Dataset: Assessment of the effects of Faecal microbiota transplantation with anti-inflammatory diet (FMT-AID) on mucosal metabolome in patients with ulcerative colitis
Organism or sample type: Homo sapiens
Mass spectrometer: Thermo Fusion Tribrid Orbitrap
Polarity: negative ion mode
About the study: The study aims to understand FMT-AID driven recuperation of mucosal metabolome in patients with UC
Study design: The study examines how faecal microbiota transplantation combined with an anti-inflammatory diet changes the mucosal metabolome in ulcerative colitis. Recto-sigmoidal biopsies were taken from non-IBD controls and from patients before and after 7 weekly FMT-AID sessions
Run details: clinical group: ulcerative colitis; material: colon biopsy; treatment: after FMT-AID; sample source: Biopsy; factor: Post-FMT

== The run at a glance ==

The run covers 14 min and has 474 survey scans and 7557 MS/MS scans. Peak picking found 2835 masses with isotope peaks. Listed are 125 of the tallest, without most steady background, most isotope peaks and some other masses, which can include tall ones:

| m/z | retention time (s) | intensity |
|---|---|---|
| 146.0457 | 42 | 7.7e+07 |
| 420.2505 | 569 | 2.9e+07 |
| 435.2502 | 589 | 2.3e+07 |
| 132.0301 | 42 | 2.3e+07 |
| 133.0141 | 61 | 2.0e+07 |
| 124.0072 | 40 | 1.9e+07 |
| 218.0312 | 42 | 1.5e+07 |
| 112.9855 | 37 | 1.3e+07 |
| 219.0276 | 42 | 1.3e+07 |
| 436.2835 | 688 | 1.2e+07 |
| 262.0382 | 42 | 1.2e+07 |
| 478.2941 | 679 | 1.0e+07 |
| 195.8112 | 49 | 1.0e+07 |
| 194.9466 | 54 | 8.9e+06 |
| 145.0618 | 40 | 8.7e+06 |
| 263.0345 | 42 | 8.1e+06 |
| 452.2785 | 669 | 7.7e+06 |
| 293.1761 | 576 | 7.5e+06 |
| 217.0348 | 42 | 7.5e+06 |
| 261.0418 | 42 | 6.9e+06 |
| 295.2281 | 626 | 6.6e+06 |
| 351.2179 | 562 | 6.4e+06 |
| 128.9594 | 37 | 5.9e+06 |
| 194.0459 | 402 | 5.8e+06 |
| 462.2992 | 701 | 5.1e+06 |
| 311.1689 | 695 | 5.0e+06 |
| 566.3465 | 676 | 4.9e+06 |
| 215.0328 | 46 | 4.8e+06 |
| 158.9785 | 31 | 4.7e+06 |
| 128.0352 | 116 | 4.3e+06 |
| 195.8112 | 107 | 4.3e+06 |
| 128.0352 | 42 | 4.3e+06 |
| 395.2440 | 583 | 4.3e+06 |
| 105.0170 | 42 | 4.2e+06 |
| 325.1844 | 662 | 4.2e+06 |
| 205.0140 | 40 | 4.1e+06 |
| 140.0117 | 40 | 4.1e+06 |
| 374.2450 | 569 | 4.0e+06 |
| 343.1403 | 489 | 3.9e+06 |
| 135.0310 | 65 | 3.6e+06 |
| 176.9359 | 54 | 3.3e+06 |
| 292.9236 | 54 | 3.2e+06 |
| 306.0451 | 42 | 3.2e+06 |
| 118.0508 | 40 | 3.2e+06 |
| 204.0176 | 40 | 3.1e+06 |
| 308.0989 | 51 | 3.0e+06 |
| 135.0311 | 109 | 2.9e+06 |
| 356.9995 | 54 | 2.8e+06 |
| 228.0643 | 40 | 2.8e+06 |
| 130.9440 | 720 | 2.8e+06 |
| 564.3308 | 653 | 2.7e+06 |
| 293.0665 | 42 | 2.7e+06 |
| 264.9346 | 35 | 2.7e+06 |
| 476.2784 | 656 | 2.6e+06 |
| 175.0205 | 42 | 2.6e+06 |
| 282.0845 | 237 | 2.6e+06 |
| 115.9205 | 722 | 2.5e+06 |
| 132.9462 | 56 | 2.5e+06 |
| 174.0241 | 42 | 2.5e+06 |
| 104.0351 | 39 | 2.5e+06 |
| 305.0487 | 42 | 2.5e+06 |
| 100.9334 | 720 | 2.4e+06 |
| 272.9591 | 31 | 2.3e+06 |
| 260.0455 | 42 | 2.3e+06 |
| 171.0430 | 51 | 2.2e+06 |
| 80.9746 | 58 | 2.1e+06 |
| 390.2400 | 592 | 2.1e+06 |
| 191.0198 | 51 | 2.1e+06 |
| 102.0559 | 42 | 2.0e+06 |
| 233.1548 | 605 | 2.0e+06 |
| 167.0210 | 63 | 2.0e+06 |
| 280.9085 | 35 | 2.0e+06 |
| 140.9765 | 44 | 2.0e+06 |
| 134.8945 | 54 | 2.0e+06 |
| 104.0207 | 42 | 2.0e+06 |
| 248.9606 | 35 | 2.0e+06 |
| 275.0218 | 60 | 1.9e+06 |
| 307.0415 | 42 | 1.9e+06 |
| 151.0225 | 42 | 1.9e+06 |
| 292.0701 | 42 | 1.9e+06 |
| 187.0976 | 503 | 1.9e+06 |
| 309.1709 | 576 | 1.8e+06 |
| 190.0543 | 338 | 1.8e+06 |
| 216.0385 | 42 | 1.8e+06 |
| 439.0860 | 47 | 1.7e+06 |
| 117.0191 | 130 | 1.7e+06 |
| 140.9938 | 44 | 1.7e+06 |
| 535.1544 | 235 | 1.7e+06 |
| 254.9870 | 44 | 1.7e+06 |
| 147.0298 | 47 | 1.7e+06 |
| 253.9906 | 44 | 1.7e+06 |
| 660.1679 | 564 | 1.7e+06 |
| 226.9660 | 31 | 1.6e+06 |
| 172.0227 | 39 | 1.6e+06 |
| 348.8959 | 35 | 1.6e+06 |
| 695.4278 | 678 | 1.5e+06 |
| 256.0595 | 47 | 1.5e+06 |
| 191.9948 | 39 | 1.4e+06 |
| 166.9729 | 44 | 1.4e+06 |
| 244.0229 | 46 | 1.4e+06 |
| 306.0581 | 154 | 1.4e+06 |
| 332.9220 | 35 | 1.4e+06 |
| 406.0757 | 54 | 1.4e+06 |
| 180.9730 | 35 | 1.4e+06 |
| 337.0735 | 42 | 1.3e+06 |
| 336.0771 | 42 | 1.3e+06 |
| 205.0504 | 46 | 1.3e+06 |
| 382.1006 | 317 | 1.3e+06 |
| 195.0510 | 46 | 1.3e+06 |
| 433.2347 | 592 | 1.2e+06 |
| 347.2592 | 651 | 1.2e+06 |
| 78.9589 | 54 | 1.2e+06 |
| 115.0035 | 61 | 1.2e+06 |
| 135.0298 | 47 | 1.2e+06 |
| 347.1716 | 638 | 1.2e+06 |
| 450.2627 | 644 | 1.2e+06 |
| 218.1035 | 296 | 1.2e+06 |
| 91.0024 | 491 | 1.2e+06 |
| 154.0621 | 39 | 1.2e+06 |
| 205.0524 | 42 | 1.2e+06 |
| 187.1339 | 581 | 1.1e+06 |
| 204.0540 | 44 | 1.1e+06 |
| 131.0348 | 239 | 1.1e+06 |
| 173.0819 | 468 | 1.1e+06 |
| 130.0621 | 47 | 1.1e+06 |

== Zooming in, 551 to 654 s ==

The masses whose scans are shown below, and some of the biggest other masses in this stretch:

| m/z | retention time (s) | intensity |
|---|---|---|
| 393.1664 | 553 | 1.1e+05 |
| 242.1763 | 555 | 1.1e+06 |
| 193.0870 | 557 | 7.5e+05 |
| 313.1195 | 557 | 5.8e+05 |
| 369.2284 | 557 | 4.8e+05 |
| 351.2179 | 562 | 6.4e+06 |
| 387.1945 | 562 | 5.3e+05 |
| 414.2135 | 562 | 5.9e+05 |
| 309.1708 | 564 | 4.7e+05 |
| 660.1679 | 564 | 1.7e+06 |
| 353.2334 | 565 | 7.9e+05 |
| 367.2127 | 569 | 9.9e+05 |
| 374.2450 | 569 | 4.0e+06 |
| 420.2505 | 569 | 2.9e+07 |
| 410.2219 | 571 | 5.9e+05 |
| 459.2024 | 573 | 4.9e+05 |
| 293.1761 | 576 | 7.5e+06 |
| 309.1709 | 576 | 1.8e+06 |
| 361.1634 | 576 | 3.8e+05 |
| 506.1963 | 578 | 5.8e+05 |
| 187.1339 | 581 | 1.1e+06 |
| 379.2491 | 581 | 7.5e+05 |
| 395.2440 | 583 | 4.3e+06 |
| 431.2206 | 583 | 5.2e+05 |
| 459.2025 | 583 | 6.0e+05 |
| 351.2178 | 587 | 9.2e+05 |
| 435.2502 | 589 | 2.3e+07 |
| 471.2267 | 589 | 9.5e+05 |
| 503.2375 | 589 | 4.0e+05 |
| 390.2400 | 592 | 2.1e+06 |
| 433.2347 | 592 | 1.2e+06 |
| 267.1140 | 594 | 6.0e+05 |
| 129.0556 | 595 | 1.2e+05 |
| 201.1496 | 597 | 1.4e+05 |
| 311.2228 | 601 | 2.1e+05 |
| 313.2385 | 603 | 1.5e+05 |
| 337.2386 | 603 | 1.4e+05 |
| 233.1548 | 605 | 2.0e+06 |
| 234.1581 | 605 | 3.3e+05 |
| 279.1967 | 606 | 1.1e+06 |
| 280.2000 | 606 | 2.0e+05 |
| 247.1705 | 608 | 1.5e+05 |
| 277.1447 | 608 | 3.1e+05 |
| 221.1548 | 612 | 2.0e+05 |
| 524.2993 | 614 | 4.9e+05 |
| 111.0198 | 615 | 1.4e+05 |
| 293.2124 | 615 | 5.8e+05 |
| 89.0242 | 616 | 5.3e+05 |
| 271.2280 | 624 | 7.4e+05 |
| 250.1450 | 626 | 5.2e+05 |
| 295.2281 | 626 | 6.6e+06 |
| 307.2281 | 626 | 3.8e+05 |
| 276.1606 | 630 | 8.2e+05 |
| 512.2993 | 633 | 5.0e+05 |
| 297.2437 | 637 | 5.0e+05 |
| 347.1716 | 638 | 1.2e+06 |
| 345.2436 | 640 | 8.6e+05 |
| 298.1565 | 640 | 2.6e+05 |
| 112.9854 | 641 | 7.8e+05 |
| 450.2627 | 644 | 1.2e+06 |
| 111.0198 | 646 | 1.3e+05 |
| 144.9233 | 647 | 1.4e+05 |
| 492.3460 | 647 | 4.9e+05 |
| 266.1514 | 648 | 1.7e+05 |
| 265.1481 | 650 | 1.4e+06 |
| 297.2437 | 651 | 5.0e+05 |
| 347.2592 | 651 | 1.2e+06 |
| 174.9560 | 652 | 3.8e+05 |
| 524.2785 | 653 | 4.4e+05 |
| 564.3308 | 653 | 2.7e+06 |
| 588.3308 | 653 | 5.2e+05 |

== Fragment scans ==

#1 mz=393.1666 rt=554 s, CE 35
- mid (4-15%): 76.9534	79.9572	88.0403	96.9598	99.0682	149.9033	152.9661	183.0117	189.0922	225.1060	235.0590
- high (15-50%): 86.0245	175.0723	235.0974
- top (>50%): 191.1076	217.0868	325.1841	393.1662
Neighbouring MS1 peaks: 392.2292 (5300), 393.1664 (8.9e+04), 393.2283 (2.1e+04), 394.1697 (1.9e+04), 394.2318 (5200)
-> Not annotated.

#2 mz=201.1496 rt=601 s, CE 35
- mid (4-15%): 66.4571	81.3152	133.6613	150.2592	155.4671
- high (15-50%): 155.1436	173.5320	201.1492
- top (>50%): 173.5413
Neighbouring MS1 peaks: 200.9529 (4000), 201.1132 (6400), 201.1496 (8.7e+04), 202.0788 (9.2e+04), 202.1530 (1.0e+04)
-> Tentative composition C11H21O3-. This scan alone may not settle the call. Much of the strong signal is not assigned to this ion.

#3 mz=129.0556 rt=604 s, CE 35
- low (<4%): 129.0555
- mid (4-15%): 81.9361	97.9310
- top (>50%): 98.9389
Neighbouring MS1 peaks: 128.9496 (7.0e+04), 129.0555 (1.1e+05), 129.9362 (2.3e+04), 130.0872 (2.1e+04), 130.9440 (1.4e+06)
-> Ion formula C6H9O3-; adduct and structure open. May be an in-source fragment. Much of the strong signal is not assigned to this ion.

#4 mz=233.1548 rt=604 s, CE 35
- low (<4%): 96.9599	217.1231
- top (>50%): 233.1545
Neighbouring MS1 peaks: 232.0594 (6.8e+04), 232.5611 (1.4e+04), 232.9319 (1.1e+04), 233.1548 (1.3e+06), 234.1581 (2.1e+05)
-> Tentatively 3,5-Ditert-butyl-4-hydroxybenzaldehyde, CC(C)(C)c1cc(C=O)cc(C(C)(C)C)c1O (C15H22O2, [M-H]-).
Peaks: 233.1545 C15H21O2- (precursor); 217.1231 C14H17O2- loss of CH4
Candidates for C15H22O2 [M-H]-, with the chance of each: 3,5-Ditert-butyl-4-hydroxybenzaldehyde, CC(C)(C)c1cc(C=O)cc(C(C)(C)C)c1O: 0.65; 3,5-Di-tert-butylsalicylaldehyde, CC(C)(C)c1cc(C=O)c(O)c(C(C)(C)C)c1: 0.17; not listed: 0.18

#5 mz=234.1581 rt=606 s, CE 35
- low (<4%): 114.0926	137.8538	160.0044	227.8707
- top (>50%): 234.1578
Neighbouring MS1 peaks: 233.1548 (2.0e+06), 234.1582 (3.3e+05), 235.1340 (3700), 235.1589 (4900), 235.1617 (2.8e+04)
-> Ion formula C15H21O2-; adduct and structure open. The selected precursor is its M+1 isotope peak.

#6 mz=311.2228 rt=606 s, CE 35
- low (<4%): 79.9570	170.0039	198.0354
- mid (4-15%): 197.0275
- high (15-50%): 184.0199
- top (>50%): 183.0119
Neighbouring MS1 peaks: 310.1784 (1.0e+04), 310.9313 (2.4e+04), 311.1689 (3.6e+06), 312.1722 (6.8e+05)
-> Ion formula C18H31O4-; adduct and structure open. The spectrum may be mixed.

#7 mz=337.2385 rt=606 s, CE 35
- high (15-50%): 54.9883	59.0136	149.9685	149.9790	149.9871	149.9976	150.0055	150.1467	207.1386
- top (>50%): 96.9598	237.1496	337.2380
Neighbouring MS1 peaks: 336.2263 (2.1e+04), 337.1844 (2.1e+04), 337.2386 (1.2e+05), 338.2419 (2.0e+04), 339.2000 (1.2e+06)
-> Tentative composition C20H33O4-.

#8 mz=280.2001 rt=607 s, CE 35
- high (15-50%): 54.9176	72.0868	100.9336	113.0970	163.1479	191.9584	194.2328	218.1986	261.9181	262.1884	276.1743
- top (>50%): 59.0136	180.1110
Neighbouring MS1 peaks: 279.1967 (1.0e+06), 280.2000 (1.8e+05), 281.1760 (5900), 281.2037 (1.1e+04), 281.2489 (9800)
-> Ion formula C17H27O3-; adduct and structure open. The selected precursor is its M+1 isotope peak.

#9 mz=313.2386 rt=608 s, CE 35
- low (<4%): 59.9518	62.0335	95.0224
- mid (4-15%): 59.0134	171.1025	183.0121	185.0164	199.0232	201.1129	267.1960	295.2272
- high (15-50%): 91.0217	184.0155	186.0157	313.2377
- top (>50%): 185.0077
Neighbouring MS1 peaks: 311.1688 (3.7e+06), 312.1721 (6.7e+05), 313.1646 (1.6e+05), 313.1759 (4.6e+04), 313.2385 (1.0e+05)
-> Tentative composition C18H33O4-. The spectrum may be mixed.

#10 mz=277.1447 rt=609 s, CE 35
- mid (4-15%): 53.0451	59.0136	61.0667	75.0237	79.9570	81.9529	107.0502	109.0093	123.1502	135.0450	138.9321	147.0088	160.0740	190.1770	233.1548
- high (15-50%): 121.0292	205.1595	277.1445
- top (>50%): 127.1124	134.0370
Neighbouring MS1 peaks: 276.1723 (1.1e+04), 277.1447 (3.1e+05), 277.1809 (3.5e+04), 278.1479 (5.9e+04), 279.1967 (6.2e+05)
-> C16H21O4-; most likely C16H22O4 as [M-H]-. No structure assigned. Likely class: Benzene and substituted derivatives.
Peaks: 277.1445 C16H21O4- (precursor); 233.1548 C15H21O2- loss of CO2; 205.1595 C14H21O- loss of C2O3; 135.0450 C8H7O2-; 134.0370 C8H6O2-•; 127.1124 C8H15O-; 121.0292 C7H5O2-; 107.0502 C7H7O-; 61.0667 C3H9O-; 59.0136 C2H3O2-

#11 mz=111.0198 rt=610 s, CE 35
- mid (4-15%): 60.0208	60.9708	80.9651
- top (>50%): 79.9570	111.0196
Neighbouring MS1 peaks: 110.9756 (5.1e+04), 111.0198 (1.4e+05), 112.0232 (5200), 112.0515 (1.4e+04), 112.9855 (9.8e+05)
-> Likely inorganic or metal-containing ion.

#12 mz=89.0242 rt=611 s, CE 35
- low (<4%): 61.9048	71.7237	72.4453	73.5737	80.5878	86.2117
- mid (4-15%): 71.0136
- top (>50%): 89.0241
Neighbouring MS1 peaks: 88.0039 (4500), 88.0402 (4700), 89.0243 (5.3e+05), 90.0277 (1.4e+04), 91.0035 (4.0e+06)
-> Ion formula C3H5O3-; adduct and structure open. This scan alone may not settle the call.

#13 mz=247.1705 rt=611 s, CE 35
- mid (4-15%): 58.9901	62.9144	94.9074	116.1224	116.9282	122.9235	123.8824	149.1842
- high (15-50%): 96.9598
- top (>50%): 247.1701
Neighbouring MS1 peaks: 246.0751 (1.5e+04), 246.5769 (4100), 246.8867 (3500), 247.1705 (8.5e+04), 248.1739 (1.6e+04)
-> Ion formula C16H23O2-; adduct and structure open. Another ion of the same compound would help confirm this.

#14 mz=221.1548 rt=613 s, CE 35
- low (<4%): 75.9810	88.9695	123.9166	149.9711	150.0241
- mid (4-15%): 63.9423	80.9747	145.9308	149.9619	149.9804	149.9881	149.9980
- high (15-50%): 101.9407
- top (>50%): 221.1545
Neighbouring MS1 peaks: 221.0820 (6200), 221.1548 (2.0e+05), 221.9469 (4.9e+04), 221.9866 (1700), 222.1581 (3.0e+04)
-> Tentative composition C14H21O2-. This scan alone may not settle the call.

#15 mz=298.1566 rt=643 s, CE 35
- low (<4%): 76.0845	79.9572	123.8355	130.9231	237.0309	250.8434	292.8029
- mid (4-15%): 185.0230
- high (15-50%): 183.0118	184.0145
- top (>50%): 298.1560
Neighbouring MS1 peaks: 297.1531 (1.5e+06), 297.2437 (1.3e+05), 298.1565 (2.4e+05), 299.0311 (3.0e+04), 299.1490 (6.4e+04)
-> C16H25O3S-; most likely C16H26O3S as [M-H]-. No structure assigned. Likely class: Benzene and substituted derivatives. The selected precursor is its M+1 isotope peak.

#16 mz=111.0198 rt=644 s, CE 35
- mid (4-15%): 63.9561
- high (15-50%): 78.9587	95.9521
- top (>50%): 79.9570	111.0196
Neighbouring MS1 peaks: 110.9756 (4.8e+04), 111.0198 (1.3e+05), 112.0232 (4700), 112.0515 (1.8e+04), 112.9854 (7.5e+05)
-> Likely inorganic or metal-containing ion.

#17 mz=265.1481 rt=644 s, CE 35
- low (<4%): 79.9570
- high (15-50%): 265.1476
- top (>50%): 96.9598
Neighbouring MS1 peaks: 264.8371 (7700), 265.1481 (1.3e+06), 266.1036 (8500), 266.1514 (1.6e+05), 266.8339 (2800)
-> Likely Dodecyl sulfate, CCCCCCCCCCCCOS(=O)(=O)O or a close isomer (C12H26O4S, [M-H]-). Likely class: Organic sulfuric acids and derivatives.
Peaks: 265.1476 C12H25O4S- (precursor); 96.9598 HO4S-

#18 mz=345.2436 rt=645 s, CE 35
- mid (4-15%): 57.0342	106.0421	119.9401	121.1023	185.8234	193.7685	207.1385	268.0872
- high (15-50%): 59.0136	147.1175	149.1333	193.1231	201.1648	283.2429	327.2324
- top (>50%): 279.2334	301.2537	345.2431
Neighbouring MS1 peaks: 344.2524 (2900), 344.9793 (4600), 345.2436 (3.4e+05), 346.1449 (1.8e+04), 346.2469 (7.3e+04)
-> Tentatively the lipid FA 22:5;O (C22H34O3, [M-H]-).
Peaks: 345.2431 C22H33O3- (precursor); 327.2324 C22H31O2- loss of H2O; 301.2537 C21H33O- loss of CO2; 283.2429 C21H31- loss of CH2O3; 207.1385 C13H19O2-; 201.1648 C15H21-; 193.1231 C12H17O2-; 149.1333 C11H17-; 147.1175 C11H15-; 121.1023 C9H13-; 106.0421 C7H6O-•; 59.0136 C2H3O2-; 57.0342 C3H5O-

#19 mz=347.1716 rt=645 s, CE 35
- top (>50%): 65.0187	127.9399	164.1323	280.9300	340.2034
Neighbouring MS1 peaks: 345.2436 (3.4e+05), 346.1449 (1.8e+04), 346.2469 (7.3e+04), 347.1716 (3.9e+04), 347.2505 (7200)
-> Tentative composition C16H27O8-. This scan alone may not settle the call. Much of the strong signal is not assigned to this ion.

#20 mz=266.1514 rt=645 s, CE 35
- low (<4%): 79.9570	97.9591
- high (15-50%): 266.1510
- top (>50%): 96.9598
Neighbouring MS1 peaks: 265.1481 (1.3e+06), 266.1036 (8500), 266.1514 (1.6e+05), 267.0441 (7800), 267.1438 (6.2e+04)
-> [M-H]- of C12H26O4S; a weak lead is Dodecyl sulfate, CCCCCCCCCCCCOS(=O)(=O)O or something close to it. Likely class: Organic sulfuric acids and derivatives. The selected precursor is its M+1 isotope peak.

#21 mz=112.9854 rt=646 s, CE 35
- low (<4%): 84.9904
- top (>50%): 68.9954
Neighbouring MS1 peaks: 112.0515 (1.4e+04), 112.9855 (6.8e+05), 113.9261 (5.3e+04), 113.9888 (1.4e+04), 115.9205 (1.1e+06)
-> Likely Trifluoroacetic acid, O=C(O)C(F)(F)F (C2HF3O2, [M-H]-). Likely class: Carboxylic acids and derivatives.
Peaks: 68.9954 CF3- loss of CO2
Candidates for C2HF3O2 [M-H]-, with the chance of each: Trifluoroacetic acid, O=C(O)C(F)(F)F: 0.77; not listed: 0.23

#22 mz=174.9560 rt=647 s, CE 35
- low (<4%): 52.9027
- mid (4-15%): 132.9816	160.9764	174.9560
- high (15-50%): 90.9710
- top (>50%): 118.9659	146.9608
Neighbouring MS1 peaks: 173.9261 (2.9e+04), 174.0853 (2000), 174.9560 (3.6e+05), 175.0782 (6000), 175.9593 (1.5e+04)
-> Probably not a sample metabolite as such: calcium adduct ion, CaC3H3O6-.

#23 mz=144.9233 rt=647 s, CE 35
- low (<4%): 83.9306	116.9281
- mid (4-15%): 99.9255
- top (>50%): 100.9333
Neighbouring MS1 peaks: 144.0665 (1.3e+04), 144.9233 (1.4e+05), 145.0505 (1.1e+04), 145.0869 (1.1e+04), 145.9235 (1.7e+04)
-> Likely inorganic or metal-containing ion.

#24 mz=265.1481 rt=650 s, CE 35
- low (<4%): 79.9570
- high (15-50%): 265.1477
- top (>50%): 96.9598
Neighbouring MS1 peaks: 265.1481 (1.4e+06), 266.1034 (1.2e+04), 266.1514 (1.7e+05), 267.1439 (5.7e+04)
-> Likely Dodecyl sulfate, CCCCCCCCCCCCOS(=O)(=O)O or a close isomer (C12H26O4S, [M-H]-). Likely class: Organic sulfuric acids and derivatives.
Peaks: 265.1477 C12H25O4S- (precursor); 96.9598 HO4S-

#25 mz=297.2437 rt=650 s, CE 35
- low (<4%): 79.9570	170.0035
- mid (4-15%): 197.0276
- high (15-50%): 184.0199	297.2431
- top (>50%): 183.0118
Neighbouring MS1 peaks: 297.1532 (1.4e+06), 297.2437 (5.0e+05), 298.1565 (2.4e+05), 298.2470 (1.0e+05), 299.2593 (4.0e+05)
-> C18H33O3-; most likely C18H34O3 as [M-H]-. No structure assigned. The spectrum may be mixed.

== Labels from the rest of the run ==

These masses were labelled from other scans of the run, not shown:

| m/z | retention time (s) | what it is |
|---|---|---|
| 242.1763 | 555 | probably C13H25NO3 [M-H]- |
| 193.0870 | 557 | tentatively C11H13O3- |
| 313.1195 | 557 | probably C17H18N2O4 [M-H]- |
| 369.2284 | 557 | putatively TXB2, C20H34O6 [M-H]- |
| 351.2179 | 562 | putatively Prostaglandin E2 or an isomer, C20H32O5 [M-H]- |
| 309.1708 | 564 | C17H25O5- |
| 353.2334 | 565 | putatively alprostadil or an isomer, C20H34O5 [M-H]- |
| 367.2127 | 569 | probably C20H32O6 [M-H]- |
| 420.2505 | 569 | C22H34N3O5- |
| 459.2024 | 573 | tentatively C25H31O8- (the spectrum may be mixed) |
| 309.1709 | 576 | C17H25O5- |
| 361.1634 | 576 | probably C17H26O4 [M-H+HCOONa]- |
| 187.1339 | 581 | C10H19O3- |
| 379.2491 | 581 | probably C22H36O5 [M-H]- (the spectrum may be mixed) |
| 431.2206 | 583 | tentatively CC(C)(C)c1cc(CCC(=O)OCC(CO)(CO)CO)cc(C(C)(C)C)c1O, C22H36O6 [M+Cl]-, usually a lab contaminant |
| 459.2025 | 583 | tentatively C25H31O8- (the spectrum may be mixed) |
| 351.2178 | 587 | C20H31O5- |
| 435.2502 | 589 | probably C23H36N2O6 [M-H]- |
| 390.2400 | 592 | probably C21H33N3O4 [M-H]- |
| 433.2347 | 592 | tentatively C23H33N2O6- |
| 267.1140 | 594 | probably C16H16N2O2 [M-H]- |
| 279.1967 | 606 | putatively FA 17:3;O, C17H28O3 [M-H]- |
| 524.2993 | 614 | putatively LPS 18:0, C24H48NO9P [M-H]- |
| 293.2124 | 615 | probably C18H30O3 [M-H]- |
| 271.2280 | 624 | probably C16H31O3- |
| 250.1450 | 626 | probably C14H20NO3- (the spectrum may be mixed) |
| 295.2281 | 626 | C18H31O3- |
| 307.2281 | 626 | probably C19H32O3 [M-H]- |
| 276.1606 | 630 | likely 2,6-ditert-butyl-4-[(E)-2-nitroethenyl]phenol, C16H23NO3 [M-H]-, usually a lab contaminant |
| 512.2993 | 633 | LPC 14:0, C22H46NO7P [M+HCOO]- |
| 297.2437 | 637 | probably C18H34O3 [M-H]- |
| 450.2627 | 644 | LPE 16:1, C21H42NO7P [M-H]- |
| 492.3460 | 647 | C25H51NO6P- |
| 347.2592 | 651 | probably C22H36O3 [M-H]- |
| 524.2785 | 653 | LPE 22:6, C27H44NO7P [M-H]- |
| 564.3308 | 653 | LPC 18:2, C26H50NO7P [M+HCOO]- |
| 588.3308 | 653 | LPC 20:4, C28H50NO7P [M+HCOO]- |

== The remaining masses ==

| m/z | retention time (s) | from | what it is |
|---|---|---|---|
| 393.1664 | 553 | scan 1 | unknown |
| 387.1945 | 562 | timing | probably [M+Cl]- of the molecule that gives 351.2179 (putatively Prostaglandin E2 or an isomer) |
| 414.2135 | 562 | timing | probably [M+NO3]- of the molecule that gives 351.2179 (putatively Prostaglandin E2 or an isomer) |
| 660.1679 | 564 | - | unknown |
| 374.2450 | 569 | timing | probably [M-H]- of the molecule that gives 420.2505 (C21H33N3O3) |
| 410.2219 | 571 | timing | probably [M+Cl]- of the molecule that gives 420.2505 (C21H33N3O3) |
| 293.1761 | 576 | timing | probably [M-H]- of the molecule that gives 361.1634 (C17H26O4) |
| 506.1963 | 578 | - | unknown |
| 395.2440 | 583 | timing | probably [M-H]- of the molecule that gives 431.2206 (C22H36O6), usually a lab contaminant |
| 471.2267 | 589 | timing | probably [M+Cl]- of the molecule that gives 435.2502 (C23H36N2O6) |
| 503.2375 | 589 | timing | probably [M-H+HCOONa]- of the molecule that gives 435.2502 (C23H36N2O6) |
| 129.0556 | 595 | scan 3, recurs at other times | probably C6H9O3- (the spectrum may be mixed) (perhaps background, or a peak's tail) |
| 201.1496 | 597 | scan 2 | tentatively C11H21O3- (the spectrum may be mixed) |
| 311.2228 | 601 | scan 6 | probably C18H31O4- (the spectrum may be mixed) |
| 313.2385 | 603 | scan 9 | tentatively C18H33O4- (the spectrum may be mixed) |
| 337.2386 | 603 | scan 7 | tentatively C20H33O4- |
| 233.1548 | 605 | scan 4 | tentatively 3,5-Ditert-butyl-4-hydroxybenzaldehyde, C15H22O2 [M-H]-, usually a lab contaminant |
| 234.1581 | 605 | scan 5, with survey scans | probably an isotope peak of 233.1548 |
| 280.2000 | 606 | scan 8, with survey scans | probably an isotope peak of 279.1967 |
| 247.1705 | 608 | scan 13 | probably C16H23O2- |
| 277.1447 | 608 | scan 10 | probably C16H22O4 [M-H]- |
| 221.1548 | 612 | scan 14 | tentatively C14H21O2- |
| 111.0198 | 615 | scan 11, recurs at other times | probably an inorganic or metal-containing ion (perhaps background, or a peak's tail) |
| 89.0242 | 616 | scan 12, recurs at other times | probably C3H5O3- (perhaps background, or a peak's tail) |
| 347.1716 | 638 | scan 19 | tentatively C16H27O8- (the spectrum may be mixed) |
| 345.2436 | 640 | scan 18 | tentatively FA 22:5;O, C22H34O3 [M-H]- |
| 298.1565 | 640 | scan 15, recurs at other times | perhaps an isotope peak of C16H25O3S- (perhaps background, or a peak's tail) |
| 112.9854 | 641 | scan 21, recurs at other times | likely Trifluoroacetic acid, C2HF3O2 [M-H]-, usually a lab contaminant (perhaps background, or a peak's tail) |
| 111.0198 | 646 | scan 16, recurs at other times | probably an inorganic or metal-containing ion (perhaps background, or a peak's tail) |
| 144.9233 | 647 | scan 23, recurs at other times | probably an inorganic or metal-containing ion (perhaps background, or a peak's tail) |
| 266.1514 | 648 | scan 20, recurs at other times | perhaps an isotope peak of C12H25O4S- (perhaps background, or a peak's tail) |
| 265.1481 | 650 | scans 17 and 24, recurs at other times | likely Dodecyl sulfate or an isomer, C12H26O4S [M-H]-, usually a lab contaminant (perhaps background, or a peak's tail) |
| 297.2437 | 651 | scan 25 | probably C18H34O3 [M-H]- (the spectrum may be mixed) |
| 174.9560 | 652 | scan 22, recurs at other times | probably a calcium adduct ion (perhaps background, or a peak's tail) |

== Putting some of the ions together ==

- At 562 s, 3 masses probably come from one molecule, putatively Prostaglandin E2 or an isomer (C20H32O5): 351.2179 [M-H]-, 387.1945 [M+Cl]- and 414.2135 [M+NO3]-.
- At 569 s, 3 masses probably come from one molecule, C21H33N3O3: 420.2505 [M+HCOO]-, 374.2450 [M-H]- and 410.2219 [M+Cl]-.
- At 576 s, 2 masses probably come from one molecule, C17H26O4: 361.1634 [M-H+HCOONa]- and 293.1761 [M-H]-.
- At 583 s, 2 masses probably come from one molecule, tentatively CC(C)(C)c1cc(CCC(=O)OCC(CO)(CO)CO)cc(C(C)(C)C)c1O (C22H36O6), usually a lab contaminant: 431.2206 [M+Cl]- and 395.2440 [M-H]-.
- At 589 s, 3 masses probably come from one molecule, C23H36N2O6: 435.2502 [M-H]-, 471.2267 [M+Cl]- and 503.2375 [M-H+HCOONa]-.